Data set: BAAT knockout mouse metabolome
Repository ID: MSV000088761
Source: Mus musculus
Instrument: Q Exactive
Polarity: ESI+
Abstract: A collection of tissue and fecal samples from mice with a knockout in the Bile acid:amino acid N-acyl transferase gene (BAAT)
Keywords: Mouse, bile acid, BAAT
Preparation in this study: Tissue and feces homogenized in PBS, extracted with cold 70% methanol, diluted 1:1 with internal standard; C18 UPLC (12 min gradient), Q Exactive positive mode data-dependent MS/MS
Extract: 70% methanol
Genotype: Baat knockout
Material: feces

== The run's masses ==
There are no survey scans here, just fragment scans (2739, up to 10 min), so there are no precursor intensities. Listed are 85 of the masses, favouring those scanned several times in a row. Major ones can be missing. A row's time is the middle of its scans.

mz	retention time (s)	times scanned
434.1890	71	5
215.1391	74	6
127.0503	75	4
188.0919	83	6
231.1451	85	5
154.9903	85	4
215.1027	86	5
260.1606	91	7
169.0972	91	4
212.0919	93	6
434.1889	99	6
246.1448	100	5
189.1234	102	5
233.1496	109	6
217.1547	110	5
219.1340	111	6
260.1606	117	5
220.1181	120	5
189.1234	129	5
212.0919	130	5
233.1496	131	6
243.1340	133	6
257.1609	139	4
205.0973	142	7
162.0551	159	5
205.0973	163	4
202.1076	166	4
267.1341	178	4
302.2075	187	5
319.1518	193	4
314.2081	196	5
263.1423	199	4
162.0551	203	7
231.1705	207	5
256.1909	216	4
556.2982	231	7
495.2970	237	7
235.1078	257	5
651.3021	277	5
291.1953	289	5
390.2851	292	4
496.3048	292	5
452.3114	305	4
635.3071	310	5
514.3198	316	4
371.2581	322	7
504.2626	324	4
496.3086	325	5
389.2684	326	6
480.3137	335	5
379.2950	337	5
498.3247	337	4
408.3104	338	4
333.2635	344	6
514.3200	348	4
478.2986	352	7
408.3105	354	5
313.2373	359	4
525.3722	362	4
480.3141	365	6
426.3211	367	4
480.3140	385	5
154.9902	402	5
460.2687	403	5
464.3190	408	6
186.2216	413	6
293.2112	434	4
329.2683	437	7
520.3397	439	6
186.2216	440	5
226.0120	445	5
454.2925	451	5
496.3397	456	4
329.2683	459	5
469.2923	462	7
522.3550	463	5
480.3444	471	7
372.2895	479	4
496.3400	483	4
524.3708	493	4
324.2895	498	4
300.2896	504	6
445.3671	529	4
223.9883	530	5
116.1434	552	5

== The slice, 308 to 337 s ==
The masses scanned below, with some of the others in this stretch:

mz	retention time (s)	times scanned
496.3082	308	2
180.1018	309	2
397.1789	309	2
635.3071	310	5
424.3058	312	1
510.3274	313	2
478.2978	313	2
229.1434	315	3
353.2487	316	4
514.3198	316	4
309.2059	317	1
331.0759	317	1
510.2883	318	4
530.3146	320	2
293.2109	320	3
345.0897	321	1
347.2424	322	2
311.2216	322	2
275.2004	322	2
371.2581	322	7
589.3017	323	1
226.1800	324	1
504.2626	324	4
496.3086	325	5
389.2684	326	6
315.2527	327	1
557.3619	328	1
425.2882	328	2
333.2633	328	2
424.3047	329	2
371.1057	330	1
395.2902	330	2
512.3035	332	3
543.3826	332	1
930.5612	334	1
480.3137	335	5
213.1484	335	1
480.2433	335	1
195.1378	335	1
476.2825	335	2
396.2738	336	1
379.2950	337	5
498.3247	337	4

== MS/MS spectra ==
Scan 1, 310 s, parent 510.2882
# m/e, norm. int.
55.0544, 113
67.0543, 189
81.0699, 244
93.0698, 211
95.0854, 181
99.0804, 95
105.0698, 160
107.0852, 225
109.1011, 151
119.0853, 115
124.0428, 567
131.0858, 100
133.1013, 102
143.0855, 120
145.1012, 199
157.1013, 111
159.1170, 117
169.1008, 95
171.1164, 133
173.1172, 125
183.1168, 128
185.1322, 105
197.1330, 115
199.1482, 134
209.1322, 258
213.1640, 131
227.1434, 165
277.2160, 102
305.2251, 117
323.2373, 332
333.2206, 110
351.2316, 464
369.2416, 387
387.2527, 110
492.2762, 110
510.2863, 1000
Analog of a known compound (CC(CCC(=O)NCCS(=O)(=O)O)C1CCC2C3C(=O)CC4CC(O)CCC4(C)C3CC(=O)C12C); mass difference -1.9793, +CH2 -O. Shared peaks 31, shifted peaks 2. Likely C27H43NO6S, observed as [M+H]+. Treat the relationship as a lead only.
Fragment ions: 510.2863 = precursor | 369.2416 = C24H33O3+ | 351.2316 = C24H31O2+ | 333.2206 = C24H29O+ | 323.2373 = C23H31O+ | 213.1640 = C16H21+ | 209.1322 = C16H17+ | 199.1482 = C15H19+ | 197.1330 = C15H17+ | 185.1322 = C14H17+ | 183.1168 = C14H15+ | 171.1164 = C13H15+ | 169.1008 = C13H13+ | 159.1170 = C12H15+ | 157.1013 = C12H13+ | 145.1012 = C11H13+ | 143.0855 = C11H11+ | 133.1013 = C10H13+ | 131.0858 = C10H11+ | 124.0428 = C3H10NO2S+ | 119.0853 = C9H11+ | 109.1011 = C8H13+ | 107.0852 = C8H11+ | 105.0698 = C8H9+ | 95.0854 = C7H11+ | 93.0698 = C7H9+ | 81.0699 = C6H9+ | 67.0543 = C5H7+

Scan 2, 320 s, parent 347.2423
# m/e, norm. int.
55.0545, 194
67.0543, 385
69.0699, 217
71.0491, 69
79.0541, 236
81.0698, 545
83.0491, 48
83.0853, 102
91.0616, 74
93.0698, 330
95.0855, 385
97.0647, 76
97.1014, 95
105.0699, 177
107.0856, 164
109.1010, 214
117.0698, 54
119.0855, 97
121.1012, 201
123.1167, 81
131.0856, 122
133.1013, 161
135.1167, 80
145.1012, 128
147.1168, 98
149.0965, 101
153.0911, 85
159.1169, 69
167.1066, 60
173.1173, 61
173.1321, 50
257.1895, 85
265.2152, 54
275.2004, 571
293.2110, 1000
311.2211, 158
Likely formula C18H34O6 ([M+H]+, ion C18H35O6+). Class: Fatty Acyls.
Fragment ions: 311.2211 = C18H31O4+ loss of 2 H2O | 293.2110 = C18H29O3+ loss of 3 H2O | 275.2004 = C18H27O2+ | 265.2152 = C17H29O2+ | 257.1895 = C18H25O+ | 173.1321 = C13H17+ | 173.1173 = C9H17O3+ | 167.1066 = C10H15O2+ | 159.1169 = C12H15+ | 153.0911 = C9H13O2+ | 149.0965 = C10H13O+ | 147.1168 = C11H15+ | 145.1012 = C11H13+ | 135.1167 = C10H15+ | 133.1013 = C10H13+ | 131.0856 = C10H11+ | 123.1167 = C9H15+ | 121.1012 = C9H13+ | 119.0855 = C9H11+ | 117.0698 = C9H9+ | 109.1010 = C8H13+ | 107.0856 = C8H11+ | 105.0699 = C8H9+ | 97.1014 = C7H13+ | 97.0647 = C6H9O+ | 95.0855 = C7H11+ | 93.0698 = C7H9+ | 83.0853 = C6H11+ | 83.0491 = C5H7O+ | 81.0698 = C6H9+ | 79.0541 = C6H7+ | 71.0491 = C4H7O+ | 69.0699 = C5H9+ | 67.0543 = C5H7+ | 55.0545 = C4H7+

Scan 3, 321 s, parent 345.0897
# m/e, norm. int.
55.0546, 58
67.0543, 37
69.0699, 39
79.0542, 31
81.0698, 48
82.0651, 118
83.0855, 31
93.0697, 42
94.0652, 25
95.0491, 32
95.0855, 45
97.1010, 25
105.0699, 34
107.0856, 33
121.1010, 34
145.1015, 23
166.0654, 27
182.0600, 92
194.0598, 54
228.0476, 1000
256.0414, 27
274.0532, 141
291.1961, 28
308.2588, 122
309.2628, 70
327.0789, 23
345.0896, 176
Likely formula C17H16N2O4S ([M+H]+, ion C17H17N2O4S+).
Fragment ions: 345.0896 = precursor | 274.0532 = C14H12NO3S+ loss of C3H5NO | 228.0476 = C13H10NOS+ | 194.0598 = C13H8NO+ | 182.0600 = C12H8NO+ | 95.0855 = C7H11+ | 93.0697 = C7H9+ | 82.0651 = C5H8N+ | 81.0698 = C6H9+ | 55.0546 = C4H7+

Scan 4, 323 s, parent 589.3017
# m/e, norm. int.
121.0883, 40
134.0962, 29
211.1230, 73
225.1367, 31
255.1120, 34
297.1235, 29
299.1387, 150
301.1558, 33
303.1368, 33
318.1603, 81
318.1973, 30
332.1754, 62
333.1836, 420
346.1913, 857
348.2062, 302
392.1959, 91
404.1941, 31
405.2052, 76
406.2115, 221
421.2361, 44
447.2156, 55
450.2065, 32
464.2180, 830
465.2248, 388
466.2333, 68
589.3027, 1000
Likely formula C33H40N4O6 ([M+H]+, ion C33H41N4O6+). Class: Tetrapyrroles and derivatives.
Possible structures for C33H40N4O6 [M+H]+ (probability): 0.10 CC=C1C(=CC2=NC(=Cc3[nH]c(CC4NC(=O)C(CC)=C4C)c(C)c3CCC(=O)O)C(CCC(=O)O)=C2C)NC(=O)C1C (in silico) | 0.90 not listed
Fragment ions: 589.3027 = precursor | 466.2333 = C26H32N3O5+ | 465.2248 = C26H31N3O5+• | 464.2180 = C26H30N3O5+ | 447.2156 = C28H31O5+ | 406.2115 = C24H28N3O3+ | 405.2052 = C26H29O4+ | 392.1959 = C23H26N3O3+ | 348.2062 = C22H26N3O+ | 346.1913 = C22H24N3O+ | 333.1836 = C21H23N3O+• | 332.1754 = C21H22N3O+ | 318.1603 = C20H20N3O+ | 299.1387 = C17H19N2O3+ | 211.1230 = C14H15N2+

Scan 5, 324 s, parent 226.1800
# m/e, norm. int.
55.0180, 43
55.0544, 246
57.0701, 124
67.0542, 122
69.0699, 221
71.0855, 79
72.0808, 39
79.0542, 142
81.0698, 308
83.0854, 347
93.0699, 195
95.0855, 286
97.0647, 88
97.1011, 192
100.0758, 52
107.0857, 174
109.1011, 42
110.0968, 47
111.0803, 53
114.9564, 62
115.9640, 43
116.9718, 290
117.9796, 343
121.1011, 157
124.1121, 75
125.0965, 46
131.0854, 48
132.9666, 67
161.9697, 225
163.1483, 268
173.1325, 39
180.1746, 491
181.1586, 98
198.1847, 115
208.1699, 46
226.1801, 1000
Tentative composition C13H24NO2+.
Possible structures for C13H25NO3 [M+H-H2O]+ (probability): 0.11 13-amino-13-oxotridecanoic acid, NC(=O)CCCCCCCCCCCC(=O)O (in silico) | 0.89 not listed
Fragment ions: 226.1801 = precursor | 208.1699 = C13H22NO+ loss of H2O | 198.1847 = C12H24NO+ loss of CO | 181.1586 = C12H21O+ loss of CH3NO | 180.1746 = C12H22N+ loss of CH2O2 | 173.1325 = C13H17+ loss of 2 H2O + NH3 | 163.1483 = C12H19+ loss of CH5NO2 | 131.0854 = C10H11+ | 125.0965 = C8H13O+ | 124.1121 = C8H14N+ | 121.1011 = C9H13+ | 111.0803 = C7H11O+ | 110.0968 = C7H12N+ | 109.1011 = C8H13+ | 107.0857 = C8H11+ | 100.0758 = C5H10NO+ | 97.1011 = C7H13+ | 97.0647 = C6H9O+ | 95.0855 = C7H11+ | 93.0699 = C7H9+ | 83.0854 = C6H11+ | 81.0698 = C6H9+ | 79.0542 = C6H7+ | 72.0808 = C4H10N+ | 71.0855 = C5H11+ | 69.0699 = C5H9+ | 67.0542 = C5H7+ | 57.0701 = C4H9+ | 55.0544 = C4H7+ | 55.0180 = C3H3O+

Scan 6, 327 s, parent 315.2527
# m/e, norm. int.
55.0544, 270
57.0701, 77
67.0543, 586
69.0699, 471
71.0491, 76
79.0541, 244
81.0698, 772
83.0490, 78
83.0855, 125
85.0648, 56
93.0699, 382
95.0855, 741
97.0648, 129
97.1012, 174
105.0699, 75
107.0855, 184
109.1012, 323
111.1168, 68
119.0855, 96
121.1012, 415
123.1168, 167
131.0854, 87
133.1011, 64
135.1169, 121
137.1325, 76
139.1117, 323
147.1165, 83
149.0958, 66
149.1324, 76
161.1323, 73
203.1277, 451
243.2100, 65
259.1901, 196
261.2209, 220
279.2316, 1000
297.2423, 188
A weak lead: FA 18:1;O2, C18H34O4, [M+H]+.
Fragment ions: 297.2423 = C18H33O3+ loss of H2O | 279.2316 = C18H31O2+ loss of 2 H2O | 261.2209 = C18H29O+ loss of 3 H2O | 259.1901 = C14H27O4+ loss of C4H8 | 243.2100 = C18H27+ | 203.1277 = C10H19O4+ | 161.1323 = C12H17+ | 149.1324 = C11H17+ | 149.0958 = C10H13O+ | 147.1165 = C11H15+ | 139.1117 = C9H15O+ | 137.1325 = C10H17+ | 135.1169 = C10H15+ | 133.1011 = C10H13+ | 131.0854 = C10H11+ | 123.1168 = C9H15+ | 121.1012 = C9H13+ | 119.0855 = C9H11+ | 111.1168 = C8H15+ | 109.1012 = C8H13+ | 107.0855 = C8H11+ | 105.0699 = C8H9+ | 97.1012 = C7H13+ | 97.0648 = C6H9O+ | 95.0855 = C7H11+ | 93.0699 = C7H9+ | 85.0648 = C5H9O+ | 83.0855 = C6H11+ | 83.0490 = C5H7O+ | 81.0698 = C6H9+ | 79.0541 = C6H7+ | 71.0491 = C4H7O+ | 69.0699 = C5H9+ | 67.0543 = C5H7+ | 57.0701 = C4H9+ | 55.0544 = C4H7+

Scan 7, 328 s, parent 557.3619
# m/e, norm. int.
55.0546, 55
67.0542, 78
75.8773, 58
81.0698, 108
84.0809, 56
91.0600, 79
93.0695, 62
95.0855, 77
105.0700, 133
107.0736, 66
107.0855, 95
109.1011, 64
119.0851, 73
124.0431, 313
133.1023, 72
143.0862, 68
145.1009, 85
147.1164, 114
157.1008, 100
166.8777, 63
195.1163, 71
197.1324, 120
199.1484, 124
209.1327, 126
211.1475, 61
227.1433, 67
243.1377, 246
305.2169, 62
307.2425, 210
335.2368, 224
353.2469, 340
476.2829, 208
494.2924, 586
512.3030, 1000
Precursor loses C2H7N to 512.3030. Fragments with one fitting formula: 157.1008 C12H13+, 147.1164 C11H15+, 145.1009 C11H13+, 119.0851 C9H11+, 109.1011 C8H13+, 107.0855 C8H11+, 105.0700 C8H9+, 95.0855 C7H11+, 93.0695 C7H9+, 84.0809 C5H10N+, 81.0698 C6H9+, 67.0542 C5H7+, 55.0546 C4H7+. Ranked ion formulas (unconfirmed): C29H53N2O6S+, score 0.41.

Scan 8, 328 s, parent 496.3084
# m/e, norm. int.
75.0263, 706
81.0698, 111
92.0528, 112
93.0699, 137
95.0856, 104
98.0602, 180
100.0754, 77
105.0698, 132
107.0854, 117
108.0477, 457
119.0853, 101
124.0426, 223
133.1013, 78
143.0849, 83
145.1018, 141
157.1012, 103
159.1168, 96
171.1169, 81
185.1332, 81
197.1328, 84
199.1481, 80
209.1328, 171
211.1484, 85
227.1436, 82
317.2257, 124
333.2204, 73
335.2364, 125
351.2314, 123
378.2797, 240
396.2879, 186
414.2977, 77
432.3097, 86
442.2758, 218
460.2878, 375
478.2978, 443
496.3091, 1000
Tentative composition C27H46NO5S+. Class: Steroids and steroid derivatives.
Possible structures for C27H45NO5S [M+H]+ (probability): 0.32 CC(CCC(=O)NCCS(C)=O)C1CCC2C3C(=O)CC4CC(O)CCC4(C)C3CC(O)C12C | 0.68 not listed
Fragment ions: 496.3091 = precursor | 478.2978 = C27H44NO4S+ loss of H2O | 460.2878 = C27H42NO3S+ loss of 2 H2O | 442.2758 = C24H42O5S+• | 432.3097 = C26H42NO4+ loss of CH4OS | 396.2879 = C23H40O5+• | 351.2314 = C24H31O2+ | 335.2364 = C24H31O+ | 333.2204 = C24H29O+ | 317.2257 = C24H29+ | 227.1436 = C16H19O+ | 211.1484 = C16H19+ | 209.1328 = C16H17+ | 199.1481 = C15H19+ | 197.1328 = C15H17+ | 185.1332 = C14H17+ | 171.1169 = C13H15+ | 159.1168 = C12H15+ | 157.1012 = C12H13+ | 145.1018 = C11H13+ | 143.0849 = C11H11+ | 133.1013 = C10H13+ | 124.0426 = C3H10NO2S+ | 119.0853 = C9H11+ | 108.0477 = C3H10NOS+ | 107.0854 = C8H11+ | 105.0698 = C8H9+ | 100.0754 = C5H10NO+ | 98.0602 = C5H8NO+ | 95.0856 = C7H11+ | 93.0699 = C7H9+ | 92.0528 = C3H10NS+ | 81.0698 = C6H9+ | 75.0263 = C3H7S+

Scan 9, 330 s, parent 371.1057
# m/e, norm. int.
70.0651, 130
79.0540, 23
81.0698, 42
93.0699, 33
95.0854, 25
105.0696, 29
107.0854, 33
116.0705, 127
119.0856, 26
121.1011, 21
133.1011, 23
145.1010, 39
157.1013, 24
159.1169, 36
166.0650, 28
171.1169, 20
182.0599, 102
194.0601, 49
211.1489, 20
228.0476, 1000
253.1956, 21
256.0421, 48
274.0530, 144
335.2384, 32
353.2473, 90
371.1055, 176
Tentative composition C19H19N2O4S+. Class: Carboxylic acids and derivatives.
Fragment ions: 371.1055 = precursor | 274.0530 = C14H12NO3S+ loss of C5H7NO | 256.0421 = C14H10NO2S+ | 228.0476 = C13H10NOS+ | 194.0601 = C13H8NO+ | 182.0599 = C12H8NO+ | 116.0705 = C5H10NO2+ | 81.0698 = C6H9+ | 70.0651 = C4H8N+

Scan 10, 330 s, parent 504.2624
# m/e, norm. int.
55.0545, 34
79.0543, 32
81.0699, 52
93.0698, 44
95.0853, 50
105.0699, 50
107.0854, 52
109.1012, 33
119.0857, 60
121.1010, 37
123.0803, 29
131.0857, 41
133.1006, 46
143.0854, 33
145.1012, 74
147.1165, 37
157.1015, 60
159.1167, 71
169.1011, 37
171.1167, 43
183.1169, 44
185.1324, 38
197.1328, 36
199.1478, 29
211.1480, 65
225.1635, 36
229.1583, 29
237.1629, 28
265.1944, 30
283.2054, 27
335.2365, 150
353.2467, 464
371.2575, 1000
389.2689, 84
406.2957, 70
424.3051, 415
Ion formula C24H42NO8S+; adduct and structure open.

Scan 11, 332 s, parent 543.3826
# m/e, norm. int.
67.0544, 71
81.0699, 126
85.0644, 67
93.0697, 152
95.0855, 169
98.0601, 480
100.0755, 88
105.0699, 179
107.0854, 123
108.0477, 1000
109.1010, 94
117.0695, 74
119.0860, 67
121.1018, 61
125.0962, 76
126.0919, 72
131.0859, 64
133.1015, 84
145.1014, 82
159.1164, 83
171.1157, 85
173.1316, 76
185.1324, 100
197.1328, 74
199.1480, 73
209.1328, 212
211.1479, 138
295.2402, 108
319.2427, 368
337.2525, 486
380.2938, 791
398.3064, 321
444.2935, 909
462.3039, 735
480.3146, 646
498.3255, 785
Likely formula C29H51NO5S ([M+NH4]+, ion C29H55N2O5S+). Class: Steroids and steroid derivatives.
Fragment ions: 498.3255 = C27H48NO5S+ loss of C2H7N | 480.3146 = C27H46NO4S+ | 462.3039 = C27H44NO3S+ | 444.2935 = C27H42NO2S+ | 398.3064 = C26H40NO2+ | 380.2938 = C26H38NO+ | 337.2525 = C16H37N2O3S+ | 211.1479 = C16H19+ | 209.1328 = C16H17+ | 199.1480 = C15H19+ | 197.1328 = C15H17+ | 185.1324 = C14H17+ | 173.1316 = C13H17+ | 159.1164 = C12H15+ | 145.1014 = C11H13+ | 133.1015 = C10H13+ | 131.0859 = C10H11+ | 126.0919 = C7H12NO+ | 125.0962 = C8H13O+ | 121.1018 = C9H13+ | 119.0860 = C9H11+ | 117.0695 = C9H9+ | 109.1010 = C8H13+ | 108.0477 = C3H10NOS+ | 107.0854 = C8H11+ | 105.0699 = C8H9+ | 100.0755 = C5H10NO+ | 98.0601 = C5H8NO+ | 95.0855 = C7H11+ | 93.0697 = C7H9+ | 85.0644 = C5H9O+ | 81.0699 = C6H9+ | 67.0544 = C5H7+

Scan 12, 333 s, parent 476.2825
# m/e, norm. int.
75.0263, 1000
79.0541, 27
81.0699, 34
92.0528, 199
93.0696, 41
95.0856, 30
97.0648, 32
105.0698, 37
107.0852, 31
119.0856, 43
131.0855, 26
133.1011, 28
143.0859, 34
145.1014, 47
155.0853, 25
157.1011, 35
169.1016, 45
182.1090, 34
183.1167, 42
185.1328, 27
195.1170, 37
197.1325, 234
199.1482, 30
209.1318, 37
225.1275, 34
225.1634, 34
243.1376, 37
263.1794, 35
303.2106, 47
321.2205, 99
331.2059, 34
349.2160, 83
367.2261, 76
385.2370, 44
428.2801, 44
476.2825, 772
Likely formula C27H41NO4S ([M+H]+, ion C27H42NO4S+). Class: Steroids and steroid derivatives.
Possible structures for C27H41NO4S [M+H]+ (probability): 0.17 CSCCNC(=O)CCC(C)C1CCC2C3CC(=O)C4CC(=O)CCC4(C)C3CC(=O)C12C (in silico) | 0.06 CSCCNC(=O)CCC(C)C1CCC2C3C(=O)CC4CC(=O)CCC4(C)C3CC(=O)C12C (in silico) | 0.77 not listed
Fragment ions: 476.2825 = precursor | 428.2801 = C26H38NO4+ loss of CH4S | 385.2370 = C24H33O4+ loss of C3H9NS | 367.2261 = C24H31O3+ | 349.2160 = C24H29O2+ | 321.2205 = C23H29O+ | 197.1325 = C15H17+ | 183.1167 = C14H15+ | 169.1016 = C13H13+ | 145.1014 = C11H13+ | 119.0856 = C9H11+ | 93.0696 = C7H9+ | 92.0528 = C3H10NS+ | 75.0263 = C3H7S+

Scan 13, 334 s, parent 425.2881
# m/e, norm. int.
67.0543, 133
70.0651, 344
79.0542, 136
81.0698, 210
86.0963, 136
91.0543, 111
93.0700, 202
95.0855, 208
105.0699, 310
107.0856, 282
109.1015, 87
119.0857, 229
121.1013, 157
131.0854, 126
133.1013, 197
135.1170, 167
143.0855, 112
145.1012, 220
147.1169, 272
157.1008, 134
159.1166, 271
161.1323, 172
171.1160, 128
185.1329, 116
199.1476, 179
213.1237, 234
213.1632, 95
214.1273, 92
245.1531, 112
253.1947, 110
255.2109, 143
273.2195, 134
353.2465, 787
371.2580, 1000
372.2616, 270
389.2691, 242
Fragments with one fitting formula: 161.1323 C12H17+, 159.1166 C12H15+, 157.1008 C12H13+, 147.1169 C11H15+, 145.1012 C11H13+, 143.0855 C11H11+, 135.1170 C10H15+, 133.1013 C10H13+, 131.0854 C10H11+, 121.1013 C9H13+, 119.0857 C9H11+, 109.1015 C8H13+, 107.0856 C8H11+, 105.0699 C8H9+, 95.0855 C7H11+, 93.0700 C7H9+, 91.0543 C7H7+, 86.0963 C5H12N+, 81.0698 C6H9+, 79.0542 C6H7+, 70.0651 C4H8N+, 67.0543 C5H7+. Commonly read as 70.0651 (proline immonium), though other structures fit.

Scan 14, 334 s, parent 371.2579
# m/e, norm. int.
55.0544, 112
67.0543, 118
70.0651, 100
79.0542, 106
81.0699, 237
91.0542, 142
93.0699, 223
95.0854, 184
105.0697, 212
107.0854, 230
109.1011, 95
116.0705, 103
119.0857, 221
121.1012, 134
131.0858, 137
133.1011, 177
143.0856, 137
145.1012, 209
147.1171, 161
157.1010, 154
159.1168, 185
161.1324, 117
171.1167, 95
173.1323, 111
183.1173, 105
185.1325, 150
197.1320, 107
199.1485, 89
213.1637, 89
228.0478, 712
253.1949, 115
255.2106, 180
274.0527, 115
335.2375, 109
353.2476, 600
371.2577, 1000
Precursor loses H2O to 353.2476, 2 H2O to 335.2375. Fragments with one fitting formula: 173.1323 C13H17+, 171.1167 C13H15+, 161.1324 C12H17+, 159.1168 C12H15+, 157.1010 C12H13+, 147.1171 C11H15+, 145.1012 C11H13+, 143.0856 C11H11+, 133.1011 C10H13+, 131.0858 C10H11+, 121.1012 C9H13+, 119.0857 C9H11+, 116.0705 C5H10NO2+, 109.1011 C8H13+, 107.0854 C8H11+, 105.0697 C8H9+, 95.0854 C7H11+, 93.0699 C7H9+, 91.0542 C7H7+, 81.0699 C6H9+, 79.0542 C6H7+, 70.0651 C4H8N+, 67.0543 C5H7+, 55.0544 C4H7+. Commonly read as 91.0542 (benzyl or tropylium), though other structures fit.

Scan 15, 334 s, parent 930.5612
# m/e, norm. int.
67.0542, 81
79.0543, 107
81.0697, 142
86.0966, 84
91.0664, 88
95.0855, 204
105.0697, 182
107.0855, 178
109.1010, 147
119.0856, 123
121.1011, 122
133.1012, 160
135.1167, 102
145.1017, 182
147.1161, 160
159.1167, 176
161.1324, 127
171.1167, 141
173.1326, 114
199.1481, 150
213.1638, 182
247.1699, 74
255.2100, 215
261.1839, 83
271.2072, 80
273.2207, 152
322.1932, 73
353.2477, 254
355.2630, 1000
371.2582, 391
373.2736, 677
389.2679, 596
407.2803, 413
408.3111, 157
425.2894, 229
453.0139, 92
Fragments with one fitting formula: 173.1326 C13H17+, 171.1167 C13H15+, 161.1324 C12H17+, 159.1167 C12H15+, 135.1167 C10H15+, 133.1012 C10H13+, 121.1011 C9H13+, 119.0856 C9H11+, 109.1010 C8H13+, 107.0855 C8H11+, 105.0697 C8H9+, 95.0855 C7H11+, 86.0966 C5H12N+, 81.0697 C6H9+, 79.0543 C6H7+, 67.0542 C5H7+.

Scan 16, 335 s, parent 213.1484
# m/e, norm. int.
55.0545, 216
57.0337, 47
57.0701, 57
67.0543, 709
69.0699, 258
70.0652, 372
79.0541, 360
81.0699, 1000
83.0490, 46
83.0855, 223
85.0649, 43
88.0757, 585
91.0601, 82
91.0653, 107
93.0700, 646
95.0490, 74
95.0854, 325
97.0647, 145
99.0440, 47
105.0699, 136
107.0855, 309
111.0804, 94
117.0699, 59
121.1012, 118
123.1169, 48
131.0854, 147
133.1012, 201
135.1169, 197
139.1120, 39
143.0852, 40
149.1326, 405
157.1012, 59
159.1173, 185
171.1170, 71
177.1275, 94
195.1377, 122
Precursor loses H2O to 195.1377, 3 H2O to 159.1173, CH2O2 + H2O to 149.1326. Fragments with one fitting formula: 149.1326 C11H17+, 135.1169 C10H15+, 121.1012 C9H13+, 111.0804 C7H11O+, 107.0855 C8H11+, 97.0647 C6H9O+, 95.0854 C7H11+, 95.0490 C6H7O+, 93.0700 C7H9+, 83.0855 C6H11+, 81.0699 C6H9+, 79.0541 C6H7+, 69.0699 C5H9+, 67.0543 C5H7+, 57.0701 C4H9+, 55.0545 C4H7+.

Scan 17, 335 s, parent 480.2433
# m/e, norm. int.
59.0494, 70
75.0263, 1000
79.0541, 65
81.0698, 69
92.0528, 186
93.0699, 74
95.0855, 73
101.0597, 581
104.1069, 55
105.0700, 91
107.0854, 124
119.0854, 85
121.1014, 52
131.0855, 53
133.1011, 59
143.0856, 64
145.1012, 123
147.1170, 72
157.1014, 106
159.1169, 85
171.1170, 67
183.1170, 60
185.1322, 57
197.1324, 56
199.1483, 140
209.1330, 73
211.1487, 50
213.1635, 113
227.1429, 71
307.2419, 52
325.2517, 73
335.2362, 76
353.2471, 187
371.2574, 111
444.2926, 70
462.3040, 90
Tentative composition C21H38NO11+. Another ion of the same compound would help confirm this.

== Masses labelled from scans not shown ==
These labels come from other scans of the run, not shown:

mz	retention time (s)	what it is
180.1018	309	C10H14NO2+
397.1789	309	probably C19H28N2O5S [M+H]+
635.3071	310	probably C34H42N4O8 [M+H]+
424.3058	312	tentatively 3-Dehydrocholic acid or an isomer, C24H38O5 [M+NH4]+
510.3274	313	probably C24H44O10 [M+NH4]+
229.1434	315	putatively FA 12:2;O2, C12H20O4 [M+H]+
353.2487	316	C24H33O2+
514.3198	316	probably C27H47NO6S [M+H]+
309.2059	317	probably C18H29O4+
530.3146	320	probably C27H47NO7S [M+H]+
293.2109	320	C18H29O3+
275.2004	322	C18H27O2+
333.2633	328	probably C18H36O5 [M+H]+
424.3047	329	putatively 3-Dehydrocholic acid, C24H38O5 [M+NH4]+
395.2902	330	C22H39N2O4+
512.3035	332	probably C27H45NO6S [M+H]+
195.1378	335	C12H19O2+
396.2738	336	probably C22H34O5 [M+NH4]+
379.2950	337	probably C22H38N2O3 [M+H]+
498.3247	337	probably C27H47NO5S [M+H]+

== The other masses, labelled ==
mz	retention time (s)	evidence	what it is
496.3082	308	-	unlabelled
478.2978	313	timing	probably [M+H-2H2O]+ of the molecule that gives 514.3198 (C27H47NO6S)
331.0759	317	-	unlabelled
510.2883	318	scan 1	probably C27H43NO6S [M+H]+
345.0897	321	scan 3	probably C17H16N2O4S [M+H]+
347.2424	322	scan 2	probably C18H34O6 [M+H]+
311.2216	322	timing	probably [M+H-2H2O]+ of the molecule that gives 347.2424 (C18H34O6)
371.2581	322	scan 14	unlabelled
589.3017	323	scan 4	probably C33H40N4O6 [M+H]+
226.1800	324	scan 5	tentatively C13H24NO2+
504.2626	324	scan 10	probably C24H42NO8S+
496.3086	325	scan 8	tentatively C27H46NO5S+
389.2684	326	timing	probably [M+H-H2O]+ of the molecule that gives 424.3047 (putatively 3-Dehydrocholic acid)
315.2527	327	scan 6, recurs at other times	tentatively FA 18:1;O2, C18H34O4 [M+H]+ (perhaps background, or a peak's tail)
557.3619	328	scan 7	unlabelled
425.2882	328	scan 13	unlabelled
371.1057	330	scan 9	tentatively C19H19N2O4S+
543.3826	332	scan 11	probably C29H51NO5S [M+NH4]+
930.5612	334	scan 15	unlabelled
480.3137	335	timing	probably [M+H-H2O]+ of the molecule that gives 498.3247 (C27H47NO5S)
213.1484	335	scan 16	unlabelled
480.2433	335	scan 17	tentatively C21H38NO11+
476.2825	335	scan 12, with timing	probably [M+H-2H2O]+ of the molecule that gives 512.3035 (C27H45NO6S)

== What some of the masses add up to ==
- At 316 s, 2 masses probably come from one molecule, C27H47NO6S: 514.3198 [M+H]+ and 478.2978 [M+H-2H2O]+.
- At 322 s, 2 masses probably come from one molecule, C18H34O6: 347.2424 [M+H]+ and 311.2216 [M+H-2H2O]+.
- At 329 s, 2 masses probably come from one molecule, putatively 3-Dehydrocholic acid (C24H38O5): 424.3047 [M+NH4]+ and 389.2684 [M+H-H2O]+.
- At 332 s, 2 masses probably come from one molecule, C27H45NO6S: 512.3035 [M+H]+ and 476.2825 [M+H-2H2O]+.
- At 337 s, 2 masses probably come from one molecule, C27H47NO5S: 498.3247 [M+H]+ and 480.3137 [M+H-H2O]+.